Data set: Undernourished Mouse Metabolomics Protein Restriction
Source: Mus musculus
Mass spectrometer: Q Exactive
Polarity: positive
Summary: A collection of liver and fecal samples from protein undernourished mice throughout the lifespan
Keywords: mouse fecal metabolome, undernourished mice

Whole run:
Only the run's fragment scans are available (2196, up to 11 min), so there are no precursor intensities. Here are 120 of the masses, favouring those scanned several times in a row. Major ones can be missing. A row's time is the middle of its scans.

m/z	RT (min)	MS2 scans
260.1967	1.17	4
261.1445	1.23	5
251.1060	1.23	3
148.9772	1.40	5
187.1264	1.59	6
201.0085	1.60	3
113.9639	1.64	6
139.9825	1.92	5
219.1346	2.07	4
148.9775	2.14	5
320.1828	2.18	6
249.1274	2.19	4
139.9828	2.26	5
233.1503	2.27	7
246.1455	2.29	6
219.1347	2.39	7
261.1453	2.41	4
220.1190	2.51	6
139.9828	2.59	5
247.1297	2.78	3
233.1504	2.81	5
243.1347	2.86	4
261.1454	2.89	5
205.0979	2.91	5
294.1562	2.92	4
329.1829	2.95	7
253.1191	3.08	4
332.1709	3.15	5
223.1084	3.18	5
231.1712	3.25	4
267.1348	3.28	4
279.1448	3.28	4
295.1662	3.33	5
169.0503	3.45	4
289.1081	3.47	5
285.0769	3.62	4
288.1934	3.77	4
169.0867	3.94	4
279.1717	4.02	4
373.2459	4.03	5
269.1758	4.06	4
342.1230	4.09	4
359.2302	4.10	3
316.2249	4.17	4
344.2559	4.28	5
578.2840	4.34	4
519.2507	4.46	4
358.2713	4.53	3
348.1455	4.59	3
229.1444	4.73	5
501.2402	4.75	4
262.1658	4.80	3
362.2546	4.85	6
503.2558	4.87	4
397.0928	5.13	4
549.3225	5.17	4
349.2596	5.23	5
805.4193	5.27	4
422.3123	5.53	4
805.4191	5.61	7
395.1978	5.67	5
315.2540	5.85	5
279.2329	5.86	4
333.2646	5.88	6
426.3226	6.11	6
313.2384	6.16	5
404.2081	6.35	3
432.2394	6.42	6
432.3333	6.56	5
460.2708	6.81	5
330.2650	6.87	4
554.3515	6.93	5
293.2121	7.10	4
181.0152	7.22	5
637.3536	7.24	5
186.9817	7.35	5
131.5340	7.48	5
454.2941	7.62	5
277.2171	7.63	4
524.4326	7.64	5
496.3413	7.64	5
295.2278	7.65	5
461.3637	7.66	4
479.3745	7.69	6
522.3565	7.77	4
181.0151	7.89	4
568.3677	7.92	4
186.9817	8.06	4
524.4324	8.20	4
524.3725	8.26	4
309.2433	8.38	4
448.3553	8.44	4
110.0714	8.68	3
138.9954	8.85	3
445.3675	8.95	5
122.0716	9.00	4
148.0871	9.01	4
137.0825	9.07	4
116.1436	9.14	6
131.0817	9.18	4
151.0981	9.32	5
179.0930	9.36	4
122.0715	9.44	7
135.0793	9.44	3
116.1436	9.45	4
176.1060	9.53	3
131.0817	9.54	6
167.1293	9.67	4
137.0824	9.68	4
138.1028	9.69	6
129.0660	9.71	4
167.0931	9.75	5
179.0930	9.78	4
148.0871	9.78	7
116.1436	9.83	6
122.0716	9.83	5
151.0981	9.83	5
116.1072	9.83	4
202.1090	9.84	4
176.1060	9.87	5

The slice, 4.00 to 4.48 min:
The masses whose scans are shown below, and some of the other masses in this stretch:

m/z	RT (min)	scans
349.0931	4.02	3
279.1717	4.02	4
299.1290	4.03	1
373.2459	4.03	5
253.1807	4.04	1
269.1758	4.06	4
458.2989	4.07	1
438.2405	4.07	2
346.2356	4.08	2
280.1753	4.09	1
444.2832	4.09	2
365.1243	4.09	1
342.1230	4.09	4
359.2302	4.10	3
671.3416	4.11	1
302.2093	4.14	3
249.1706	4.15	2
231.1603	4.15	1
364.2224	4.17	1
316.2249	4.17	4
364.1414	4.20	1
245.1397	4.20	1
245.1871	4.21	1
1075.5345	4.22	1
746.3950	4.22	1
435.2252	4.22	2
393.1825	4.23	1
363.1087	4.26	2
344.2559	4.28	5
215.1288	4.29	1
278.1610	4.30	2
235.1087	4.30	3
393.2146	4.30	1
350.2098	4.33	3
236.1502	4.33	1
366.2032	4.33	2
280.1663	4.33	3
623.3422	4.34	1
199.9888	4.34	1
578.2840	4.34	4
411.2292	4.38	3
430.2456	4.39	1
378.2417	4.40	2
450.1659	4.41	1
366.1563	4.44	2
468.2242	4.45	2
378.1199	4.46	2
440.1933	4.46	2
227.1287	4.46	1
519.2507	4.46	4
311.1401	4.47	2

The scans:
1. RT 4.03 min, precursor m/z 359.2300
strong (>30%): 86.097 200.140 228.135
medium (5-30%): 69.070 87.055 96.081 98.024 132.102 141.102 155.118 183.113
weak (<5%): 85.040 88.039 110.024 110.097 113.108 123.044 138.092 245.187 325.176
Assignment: [M+H]+ of C16H30N4O5; a weak lead is Asn-Leu-Ile, CCC(C)C(NC(=O)C(CC(C)C)NC(=O)C(N)CC(N)=O)C(=O)O or something close to it. Likely class: Polypeptides.
Peaks: 69.070: C5H9+ | 86.097: C5H12N+ | 87.055: C3H7N2O+ | 96.081: C6H10N+ | 98.024: C4H4NO2+ | 132.102: C6H14NO2+ | 138.092: C8H12NO+ | 141.102: C7H13N2O+ | 155.118: C8H15N2O+ | 183.113: C9H15N2O2+ | 200.140: C9H18N3O2+ | 228.135: C10H18N3O3+

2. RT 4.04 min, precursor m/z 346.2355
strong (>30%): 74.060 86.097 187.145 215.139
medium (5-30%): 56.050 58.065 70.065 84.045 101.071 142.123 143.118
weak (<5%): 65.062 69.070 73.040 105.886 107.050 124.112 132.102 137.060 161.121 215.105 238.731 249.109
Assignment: Likely formula C16H31N3O5 ([M+H]+, ion C16H32N3O5+). Likely class: Polypeptides.
Peaks: 56.050: C3H6N+ | 58.065: C3H8N+ | 69.070: C5H9+ | 70.065: C4H8N+ | 74.060: C3H8NO+ | 84.045: C4H6NO+ | 86.097: C5H12N+ | 101.071: C4H9N2O+ | 137.060: C8H9O2+ | 142.123: C8H16NO+ | 143.118: C7H15N2O+ | 187.145: C9H19N2O2+ | 215.139: C10H19N2O3+
Chance of each structure for C16H31N3O5 [M+H]+: Thr-Ile-Ile, CCC(C)C(NC(=O)C(NC(=O)C(N)C(C)O)C(C)CC)C(=O)O, p=0.13 | Thr-Ile-Leu, CCC(C)C(NC(=O)C(N)C(C)O)C(=O)NC(CC(C)C)C(=O)O, p=0.07 | Thr-Leu-Ile, CCC(C)C(NC(=O)C(CC(C)C)NC(=O)C(N)C(C)O)C(=O)O, p=0.05 | other, p=0.75

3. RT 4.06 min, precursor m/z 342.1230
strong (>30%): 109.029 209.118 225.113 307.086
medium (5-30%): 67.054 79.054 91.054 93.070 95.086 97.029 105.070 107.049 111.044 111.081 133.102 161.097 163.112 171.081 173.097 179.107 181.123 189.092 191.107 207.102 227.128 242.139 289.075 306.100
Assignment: Ion formula probably C12H24NO8S+. Much of the strong signal is not assigned to this ion.

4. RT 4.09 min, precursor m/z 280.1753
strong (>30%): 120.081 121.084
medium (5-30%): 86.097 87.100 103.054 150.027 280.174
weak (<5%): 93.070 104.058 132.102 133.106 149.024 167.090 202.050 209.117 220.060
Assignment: [M+H]+ of C15H22N2O3; a weak lead is H-Ile-Phe, CCC(C)C(N)C(=O)NC(Cc1ccccc1)C(=O)O or something close to it. Likely class: Carboxylic acids and derivatives. What was isolated is the M+1 isotope of that ion.

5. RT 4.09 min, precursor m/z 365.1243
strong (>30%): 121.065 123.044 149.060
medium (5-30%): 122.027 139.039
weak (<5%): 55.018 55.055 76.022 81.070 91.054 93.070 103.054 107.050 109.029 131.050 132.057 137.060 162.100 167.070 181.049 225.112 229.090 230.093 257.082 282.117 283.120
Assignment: Composition C18H21O8+; not identified further. This scan alone may not settle the call.
Peaks: 91.054: C7H7+ | 121.065: C8H9O+ | 123.044: C7H7O2+ | 139.039: C7H7O3+ | 149.060: C9H9O2+ | 167.070: C9H11O3+ | 181.049: C9H9O4+
Chance of each structure for C9H10O4 [2M+H]+: Syringaldehyde, COc1cc(C=O)cc(OC)c1O, p=0.10 | COC1=CC(=O)C(C)=C(OC)C1=O, p=0.08 | 4,6-dimethoxy-3-methylcyclohexa-3,5-diene-1,2-dione, COC1=CC(OC)=C(C)C(=O)C1=O, p=0.06 | COC1=C(OC)C2OC2(C=O)C=C1, p=0.03 | other, p=0.73

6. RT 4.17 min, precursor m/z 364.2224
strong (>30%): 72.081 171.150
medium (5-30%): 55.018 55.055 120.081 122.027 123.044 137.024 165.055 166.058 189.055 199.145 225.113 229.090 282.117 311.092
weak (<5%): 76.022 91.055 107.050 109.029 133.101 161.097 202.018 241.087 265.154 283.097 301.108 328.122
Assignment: [M+H]+ of C19H29N3O4; a weak lead is Val-Val-Phe, CC(C)C(N)C(=O)NC(C(=O)NC(Cc1ccccc1)C(=O)O)C(C)C or something close to it. Likely class: Polypeptides.
Peaks: 55.018: C3H3O+ | 55.055: C4H7+ | 72.081: C4H10N+ | 109.029: C6H5O2+ | 120.081: C8H10N+ | 123.044: C7H7O2+ | 137.024: C7H5O3+ | 165.055: C9H9O3+ | 171.150: C9H19N2O+ | 189.055: C11H9O3+ | 199.145: C10H19N2O2+ | 225.113: C12H17O4+

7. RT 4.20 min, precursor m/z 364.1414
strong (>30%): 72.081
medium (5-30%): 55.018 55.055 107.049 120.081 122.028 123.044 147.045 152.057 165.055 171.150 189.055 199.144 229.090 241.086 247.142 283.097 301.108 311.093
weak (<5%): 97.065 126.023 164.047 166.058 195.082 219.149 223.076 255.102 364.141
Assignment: Ion formula probably C18H22NO7+. This scan alone may not settle the call.
Peaks: 55.018: C3H3O+ | 55.055: C4H7+ | 97.065: C6H9O+ | 107.049: C7H7O+ | 123.044: C7H7O2+ | 147.045: C9H7O2+ | 165.055: C9H9O3+ | 189.055: C11H9O3+ | 223.076: C15H11O2+ | 241.086: C15H13O3+ | 255.102: C16H15O3+ | 283.097: C17H15O4+ | 301.108: C17H17O5+ (loss of CH5NO2) | 311.093: C18H15O5+ (loss of 2 H2O + NH3) | 364.141: C18H22NO7+ (precursor)

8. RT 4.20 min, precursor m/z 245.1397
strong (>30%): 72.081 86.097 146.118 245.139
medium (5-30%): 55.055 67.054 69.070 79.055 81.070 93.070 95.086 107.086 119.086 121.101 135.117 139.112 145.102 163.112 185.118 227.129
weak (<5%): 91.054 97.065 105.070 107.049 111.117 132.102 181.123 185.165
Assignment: Small ions: 139.112 C9H15O+, 135.117 C10H15+, 121.101 C9H13+, 107.086 C8H11+, 95.086 C7H11+, 93.070 C7H9+, 86.097 C5H12N+, 81.070 C6H9+, 79.055 C6H7+, 72.081 C4H10N+, 69.070 C5H9+, 67.054 C5H7+, 55.055 C4H7+.

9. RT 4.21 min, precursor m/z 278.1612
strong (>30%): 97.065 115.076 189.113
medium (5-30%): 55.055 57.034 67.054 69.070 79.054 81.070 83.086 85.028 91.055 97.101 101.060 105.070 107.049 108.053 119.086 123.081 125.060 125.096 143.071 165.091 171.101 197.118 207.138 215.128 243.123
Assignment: Likely formula C12H20O6 ([M+NH4]+, ion C12H24NO6+).
Peaks: 55.055: C4H7+ | 57.034: C3H5O+ | 67.054: C5H7+ | 69.070: C5H9+ | 79.054: C6H7+ | 81.070: C6H9+ | 83.086: C6H11+ | 85.028: C4H5O2+ | 91.055: C7H7+ | 97.065: C6H9O+ | 97.101: C7H13+ | 101.060: C5H9O2+ | 105.070: C8H9+ | 107.049: C7H7O+ | 115.076: C6H11O2+ | 119.086: C9H11+ | 123.081: C8H11O+ | 125.060: C7H9O2+ | 125.096: C8H13O+ | 143.071: C7H11O3+ | 165.091: C10H13O2+ | 171.101: C9H15O3+ | 189.113: C9H17O4+ (loss of C3H7NO2) | 197.118: C11H17O3+ | 215.128: C11H19O4+ (loss of CH5NO2) | 243.123: C12H19O5+ (loss of H2O + NH3)

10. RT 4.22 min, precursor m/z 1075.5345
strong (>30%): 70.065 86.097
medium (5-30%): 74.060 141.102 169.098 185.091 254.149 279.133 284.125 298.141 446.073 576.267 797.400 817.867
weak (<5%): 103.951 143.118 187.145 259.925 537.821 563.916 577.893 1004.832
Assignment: Likely formula C49H74N10O17 ([M+H]+, ion C49H75N10O17+).
Peaks: 70.065: C4H8N+ | 74.060: C3H8NO+ | 86.097: C5H12N+ | 141.102: C7H13N2O+ | 143.118: C7H15N2O+ | 169.098: C8H13N2O2+ | 187.145: C9H19N2O2+

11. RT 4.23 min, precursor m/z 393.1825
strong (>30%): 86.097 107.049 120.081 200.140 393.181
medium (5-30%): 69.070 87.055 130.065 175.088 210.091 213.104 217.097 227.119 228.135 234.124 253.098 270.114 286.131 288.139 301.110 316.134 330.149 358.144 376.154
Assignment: Small ions: 130.065 C9H8N+, 120.081 C8H10N+, 107.049 C7H7O+, 87.055 C3H7N2O+, 86.097 C5H12N+, 69.070 C5H9+.

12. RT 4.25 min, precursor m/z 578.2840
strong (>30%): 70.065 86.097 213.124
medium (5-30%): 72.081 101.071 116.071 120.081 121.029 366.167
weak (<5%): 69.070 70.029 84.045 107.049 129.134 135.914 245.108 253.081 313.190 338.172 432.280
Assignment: Ion formula probably C27H40N5O9+.
Peaks: 70.065: C4H8N+ | 72.081: C4H10N+ | 86.097: C5H12N+ | 101.071: C4H9N2O+ | 116.071: C5H10NO2+ | 120.081: C8H10N+ | 121.029: C7H5O2+ | 213.124: C10H17N2O3+ | 366.167: C17H24N3O6+

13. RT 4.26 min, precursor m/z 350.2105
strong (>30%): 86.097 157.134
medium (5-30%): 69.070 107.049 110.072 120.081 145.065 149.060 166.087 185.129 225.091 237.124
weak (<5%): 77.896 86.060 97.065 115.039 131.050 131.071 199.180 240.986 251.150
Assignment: Likely Ile-Ala-Phe, CCC(C)C(N)C(=O)NC(C)C(=O)NC(Cc1ccccc1)C(=O)O or a close isomer (C18H27N3O4, [M+H]+). Likely class: Polypeptides.
Peaks: 69.070: C5H9+ | 86.060: C4H8NO+ | 86.097: C5H12N+ | 97.065: C6H9O+ | 107.049: C7H7O+ | 110.072: C5H8N3+ | 120.081: C8H10N+ | 131.050: C9H7O+ | 145.065: C10H9O+ | 149.060: C9H9O2+ | 157.134: C8H17N2O+ | 166.087: C9H12NO2+ | 185.129: C9H17N2O2+ | 225.091: C15H13O2+ | 237.124: C12H17N2O3+

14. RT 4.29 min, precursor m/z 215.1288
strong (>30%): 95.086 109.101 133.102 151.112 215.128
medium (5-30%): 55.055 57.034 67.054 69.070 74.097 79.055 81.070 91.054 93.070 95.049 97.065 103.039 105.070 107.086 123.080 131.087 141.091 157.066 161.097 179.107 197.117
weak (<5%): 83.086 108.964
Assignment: Likely formula C11H18O4 ([M+H]+, ion C11H19O4+).
Peaks: 55.055: C4H7+ | 57.034: C3H5O+ | 67.054: C5H7+ | 69.070: C5H9+ | 79.055: C6H7+ | 81.070: C6H9+ | 83.086: C6H11+ | 91.054: C7H7+ | 93.070: C7H9+ | 95.049: C6H7O+ | 95.086: C7H11+ | 97.065: C6H9O+ | 103.039: C4H7O3+ | 105.070: C8H9+ | 107.086: C8H11+ | 109.101: C8H13+ | 123.080: C8H11O+ (loss of C3H8O3) | 131.087: C10H11+ | 133.102: C10H13+ | 141.091: C8H13O2+ (loss of C3H6O2) | 151.112: C10H15O+ (loss of CH2O2 + H2O) | 161.097: C11H13O+ (loss of 3 H2O) | 179.107: C11H15O2+ (loss of 2 H2O) | 197.117: C11H17O3+ (loss of H2O) | 215.128: C11H19O4+ (precursor)

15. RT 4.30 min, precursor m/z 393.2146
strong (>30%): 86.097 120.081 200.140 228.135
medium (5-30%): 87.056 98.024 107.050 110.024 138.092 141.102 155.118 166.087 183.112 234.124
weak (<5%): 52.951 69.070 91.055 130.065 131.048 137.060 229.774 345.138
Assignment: [M+H]+ of C19H28N4O5; a weak lead is Asn-Ile-Phe, CCC(C)C(NC(=O)C(N)CC(N)=O)C(=O)NC(Cc1ccccc1)C(=O)O or something close to it. Likely class: Polypeptides.
Peaks: 69.070: C5H9+ | 86.097: C5H12N+ | 87.056: C3H7N2O+ | 91.055: C7H7+ | 98.024: C4H4NO2+ | 107.050: C7H7O+ | 110.024: C5H4NO2+ | 120.081: C8H10N+ | 130.065: C9H8N+ | 137.060: C8H9O2+ | 138.092: C8H12NO+ | 141.102: C7H13N2O+ | 155.118: C8H15N2O+ | 166.087: C9H12NO2+ | 183.112: C9H15N2O2+ | 200.140: C9H18N3O2+ | 228.135: C10H18N3O3+ | 234.124: C12H16N3O2+
Chance of each structure for C19H28N4O5 [M+H]+: Asn-Ile-Phe, CCC(C)C(NC(=O)C(N)CC(N)=O)C(=O)NC(Cc1ccccc1)C(=O)O, p=0.10 | Asn-Leu-Phe, CC(C)CC(NC(=O)C(N)CC(N)=O)C(=O)NC(Cc1ccccc1)C(=O)O, p=0.08 | other, p=0.82

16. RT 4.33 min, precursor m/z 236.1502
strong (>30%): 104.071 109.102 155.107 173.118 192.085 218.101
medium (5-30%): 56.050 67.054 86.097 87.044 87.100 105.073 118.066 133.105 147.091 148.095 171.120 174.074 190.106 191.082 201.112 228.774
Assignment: Composition C10H22NO5+; not identified further. This scan alone may not settle the call.
Peaks: 67.054: C5H7+ | 87.044: C4H7O2+ | 109.102: C8H13+ | 155.107: C9H15O2+ | 173.118: C9H17O3+ (loss of CH5NO2) | 201.112: C10H17O4+ (loss of H2O + NH3)

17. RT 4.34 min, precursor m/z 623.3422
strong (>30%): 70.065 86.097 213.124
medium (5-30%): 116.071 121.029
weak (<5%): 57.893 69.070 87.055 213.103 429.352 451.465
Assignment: Small ions: 116.071 C5H10NO2+, 86.097 C5H12N+, 70.065 C4H8N+.

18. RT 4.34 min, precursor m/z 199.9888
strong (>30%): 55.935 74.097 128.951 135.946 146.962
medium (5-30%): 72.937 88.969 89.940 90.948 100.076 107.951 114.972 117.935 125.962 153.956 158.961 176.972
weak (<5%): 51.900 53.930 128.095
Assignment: Reads as inorganic or metal-containing ion.

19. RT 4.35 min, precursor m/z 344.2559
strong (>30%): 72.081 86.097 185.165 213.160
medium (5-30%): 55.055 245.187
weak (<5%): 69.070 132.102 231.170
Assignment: Likely formula C17H33N3O4 ([M+H]+, ion C17H34N3O4+). Likely class: Polypeptides.
Peaks: 55.055: C4H7+ | 72.081: C4H10N+ | 86.097: C5H12N+ | 185.165: C10H21N2O+ | 213.160: C11H21N2O2+ | 245.187: C12H25N2O3+ (loss of C5H9NO)
Chance of each structure for C17H33N3O4 [M+H]+: Val-Ile-Ile, CCC(C)C(NC(=O)C(NC(=O)C(N)C(C)C)C(C)CC)C(=O)O, p=0.06 | Val-Ile-Leu, CCC(C)C(NC(=O)C(N)C(C)C)C(=O)NC(CC(C)C)C(=O)O, p=0.04 | Val-Leu-Ile, CCC(C)C(NC(=O)C(CC(C)C)NC(=O)C(N)C(C)C)C(=O)O, p=0.03 | other, p=0.87

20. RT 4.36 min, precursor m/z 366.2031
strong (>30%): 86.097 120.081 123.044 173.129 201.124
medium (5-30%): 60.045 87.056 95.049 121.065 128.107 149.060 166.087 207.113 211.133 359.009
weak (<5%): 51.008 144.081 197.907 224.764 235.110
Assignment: [M+H]+ of C18H27N3O5; a weak lead is Ser-Leu-Phe, CC(C)CC(NC(=O)C(N)CO)C(=O)NC(Cc1ccccc1)C(=O)O or something close to it. Likely class: Polypeptides.
Peaks: 60.045: C2H6NO+ | 86.097: C5H12N+ | 87.056: C3H7N2O+ | 95.049: C6H7O+ | 120.081: C8H10N+ | 121.065: C8H9O+ | 123.044: C7H7O2+ | 128.107: C7H14NO+ | 144.081: C10H10N+ | 149.060: C9H9O2+ | 166.087: C9H12NO2+ | 173.129: C8H17N2O2+ | 201.124: C9H17N2O3+ | 207.113: C11H15N2O2+ | 211.133: C12H19O3+
Chance of each structure for C18H27N3O5 [M+H]+: Ser-Leu-Phe, CC(C)CC(NC(=O)C(N)CO)C(=O)NC(Cc1ccccc1)C(=O)O, p=0.26 | Ser-Ile-Phe, CCC(C)C(NC(=O)C(N)CO)C(=O)NC(Cc1ccccc1)C(=O)O, p=0.07 | other, p=0.67

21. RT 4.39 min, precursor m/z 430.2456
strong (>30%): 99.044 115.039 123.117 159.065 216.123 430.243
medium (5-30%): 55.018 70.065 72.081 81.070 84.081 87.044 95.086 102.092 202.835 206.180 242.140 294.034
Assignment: Likely COC(=O)CCC(=O)OCCN1C(C)(C)CC(OC(=O)CCC(=O)OC)CC1(C)C (C21H35NO8, [M+H]+).
Peaks: 55.018: C3H3O+ | 70.065: C4H8N+ | 72.081: C4H10N+ | 81.070: C6H9+ | 84.081: C5H10N+ tetrahydropyridinium (piperidine type) | 87.044: C4H7O2+ from *CCC(=O)OC | 95.086: C7H11+ | 99.044: C5H7O2+ | 102.092: C5H12NO+ | 115.039: C5H7O3+ from *C(=O)CCC(=O)OC | 123.117: C9H15+ | 159.065: C7H11O4+ from *CCOC(=O)CCC(=O)OC | 216.123: C10H18NO4+ | 242.140: C12H20NO4+ | 430.243: C21H36NO8+ (precursor)
Chance of each structure for C21H35NO8 [M+H]+: COC(=O)CCC(=O)OCCN1C(C)(C)CC(OC(=O)CCC(=O)OC)CC1(C)C, p=0.75 | other, p=0.25

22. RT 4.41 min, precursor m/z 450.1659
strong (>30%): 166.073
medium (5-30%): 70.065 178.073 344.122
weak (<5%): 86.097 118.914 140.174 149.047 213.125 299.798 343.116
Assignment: Small ions: 166.073 C6H8N5O+, 70.065 C4H8N+.

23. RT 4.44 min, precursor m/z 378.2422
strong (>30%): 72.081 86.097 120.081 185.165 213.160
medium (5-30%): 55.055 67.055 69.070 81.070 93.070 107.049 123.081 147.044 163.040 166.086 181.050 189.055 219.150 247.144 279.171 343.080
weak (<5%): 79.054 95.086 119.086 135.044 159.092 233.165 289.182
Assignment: [M+H]+ of C20H31N3O4; a weak lead is Val-Phe-Ile, CCC(C)C(NC(=O)C(Cc1ccccc1)NC(=O)C(N)C(C)C)C(=O)O or something close to it. Likely class: Polypeptides.
Peaks: 55.055: C4H7+ | 67.055: C5H7+ | 69.070: C5H9+ | 72.081: C4H10N+ | 79.054: C6H7+ | 81.070: C6H9+ | 86.097: C5H12N+ | 93.070: C7H9+ | 95.086: C7H11+ | 107.049: C7H7O+ | 119.086: C9H11+ | 120.081: C8H10N+ | 123.081: C8H11O+ | 135.044: C8H7O2+ | 147.044: C9H7O2+ | 159.092: C10H11N2+ | 163.040: C9H7O3+ | 166.086: C9H12NO2+ | 181.050: C9H9O4+ | 185.165: C10H21N2O+ | 189.055: C11H9O3+ | 213.160: C11H21N2O2+ | 219.150: C13H19N2O+ | 233.165: C14H21N2O+ | 247.144: C14H19N2O2+ | 279.171: C15H23N2O3+ (loss of C5H9NO)

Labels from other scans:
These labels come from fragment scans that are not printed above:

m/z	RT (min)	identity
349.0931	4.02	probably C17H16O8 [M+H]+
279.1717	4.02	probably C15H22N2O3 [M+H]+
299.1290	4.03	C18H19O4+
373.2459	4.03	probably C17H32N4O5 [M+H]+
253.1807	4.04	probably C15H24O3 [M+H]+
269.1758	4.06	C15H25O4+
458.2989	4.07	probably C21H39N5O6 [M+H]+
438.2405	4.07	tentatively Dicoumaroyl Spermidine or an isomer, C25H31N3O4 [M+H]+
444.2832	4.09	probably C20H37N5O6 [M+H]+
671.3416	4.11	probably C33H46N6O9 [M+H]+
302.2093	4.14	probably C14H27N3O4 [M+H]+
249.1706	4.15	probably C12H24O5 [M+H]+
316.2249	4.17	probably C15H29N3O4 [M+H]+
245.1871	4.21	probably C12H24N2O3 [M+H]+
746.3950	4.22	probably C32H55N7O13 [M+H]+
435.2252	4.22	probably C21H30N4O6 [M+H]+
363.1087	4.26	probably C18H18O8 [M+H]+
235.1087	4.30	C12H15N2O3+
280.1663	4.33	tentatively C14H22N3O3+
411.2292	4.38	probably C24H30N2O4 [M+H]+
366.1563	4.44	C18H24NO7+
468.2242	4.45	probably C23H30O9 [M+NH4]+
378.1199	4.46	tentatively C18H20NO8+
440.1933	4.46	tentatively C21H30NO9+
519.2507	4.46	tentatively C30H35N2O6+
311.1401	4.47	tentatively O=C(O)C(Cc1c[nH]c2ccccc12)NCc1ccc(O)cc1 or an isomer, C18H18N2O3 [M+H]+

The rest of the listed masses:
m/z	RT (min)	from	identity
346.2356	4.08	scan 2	probably C16H31N3O5 [M+H]+
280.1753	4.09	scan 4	perhaps an isotope peak of C15H23N2O3+
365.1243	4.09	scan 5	probably C18H21O8+
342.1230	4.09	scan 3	tentatively C12H24NO8S+ (the spectrum may be mixed)
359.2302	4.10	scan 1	tentatively Asn-Leu-Ile or an isomer, C16H30N4O5 [M+H]+
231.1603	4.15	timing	probably [M+H-H2O]+ of the molecule that gives 249.1706 (C12H24O5)
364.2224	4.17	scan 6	tentatively Val-Val-Phe or an isomer, C19H29N3O4 [M+H]+
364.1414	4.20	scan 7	tentatively C18H22NO7+
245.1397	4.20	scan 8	unknown
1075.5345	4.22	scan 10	probably C49H74N10O17 [M+H]+
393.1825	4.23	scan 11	unknown
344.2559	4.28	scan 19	probably C17H33N3O4 [M+H]+
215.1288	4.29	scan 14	probably C11H18O4 [M+H]+
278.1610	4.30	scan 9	probably C12H20O6 [M+NH4]+
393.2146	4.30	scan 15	tentatively Asn-Ile-Phe or an isomer, C19H28N4O5 [M+H]+
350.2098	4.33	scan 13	likely Ile-Ala-Phe or an isomer, C18H27N3O4 [M+H]+
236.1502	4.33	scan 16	probably C10H22NO5+
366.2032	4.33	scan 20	tentatively Ser-Leu-Phe or an isomer, C18H27N3O5 [M+H]+
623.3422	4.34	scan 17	unknown
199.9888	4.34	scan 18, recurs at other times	probably an inorganic or metal-containing ion (perhaps background, or a peak's tail)
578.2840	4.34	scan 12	tentatively C27H40N5O9+
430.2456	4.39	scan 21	likely COC(=O)CCC(=O)OCCN1C(C)(C)CC(OC(=O)CCC(=O)OC)CC1(C)C, C21H35NO8 [M+H]+, usually a lab contaminant
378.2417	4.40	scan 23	tentatively Val-Phe-Ile or an isomer, C20H31N3O4 [M+H]+
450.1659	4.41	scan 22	unknown
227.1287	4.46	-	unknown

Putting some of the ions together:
- At 4.15 min, 2 masses probably come from one molecule, C12H24O5: 249.1706 [M+H]+ and 231.1603 [M+H-H2O]+.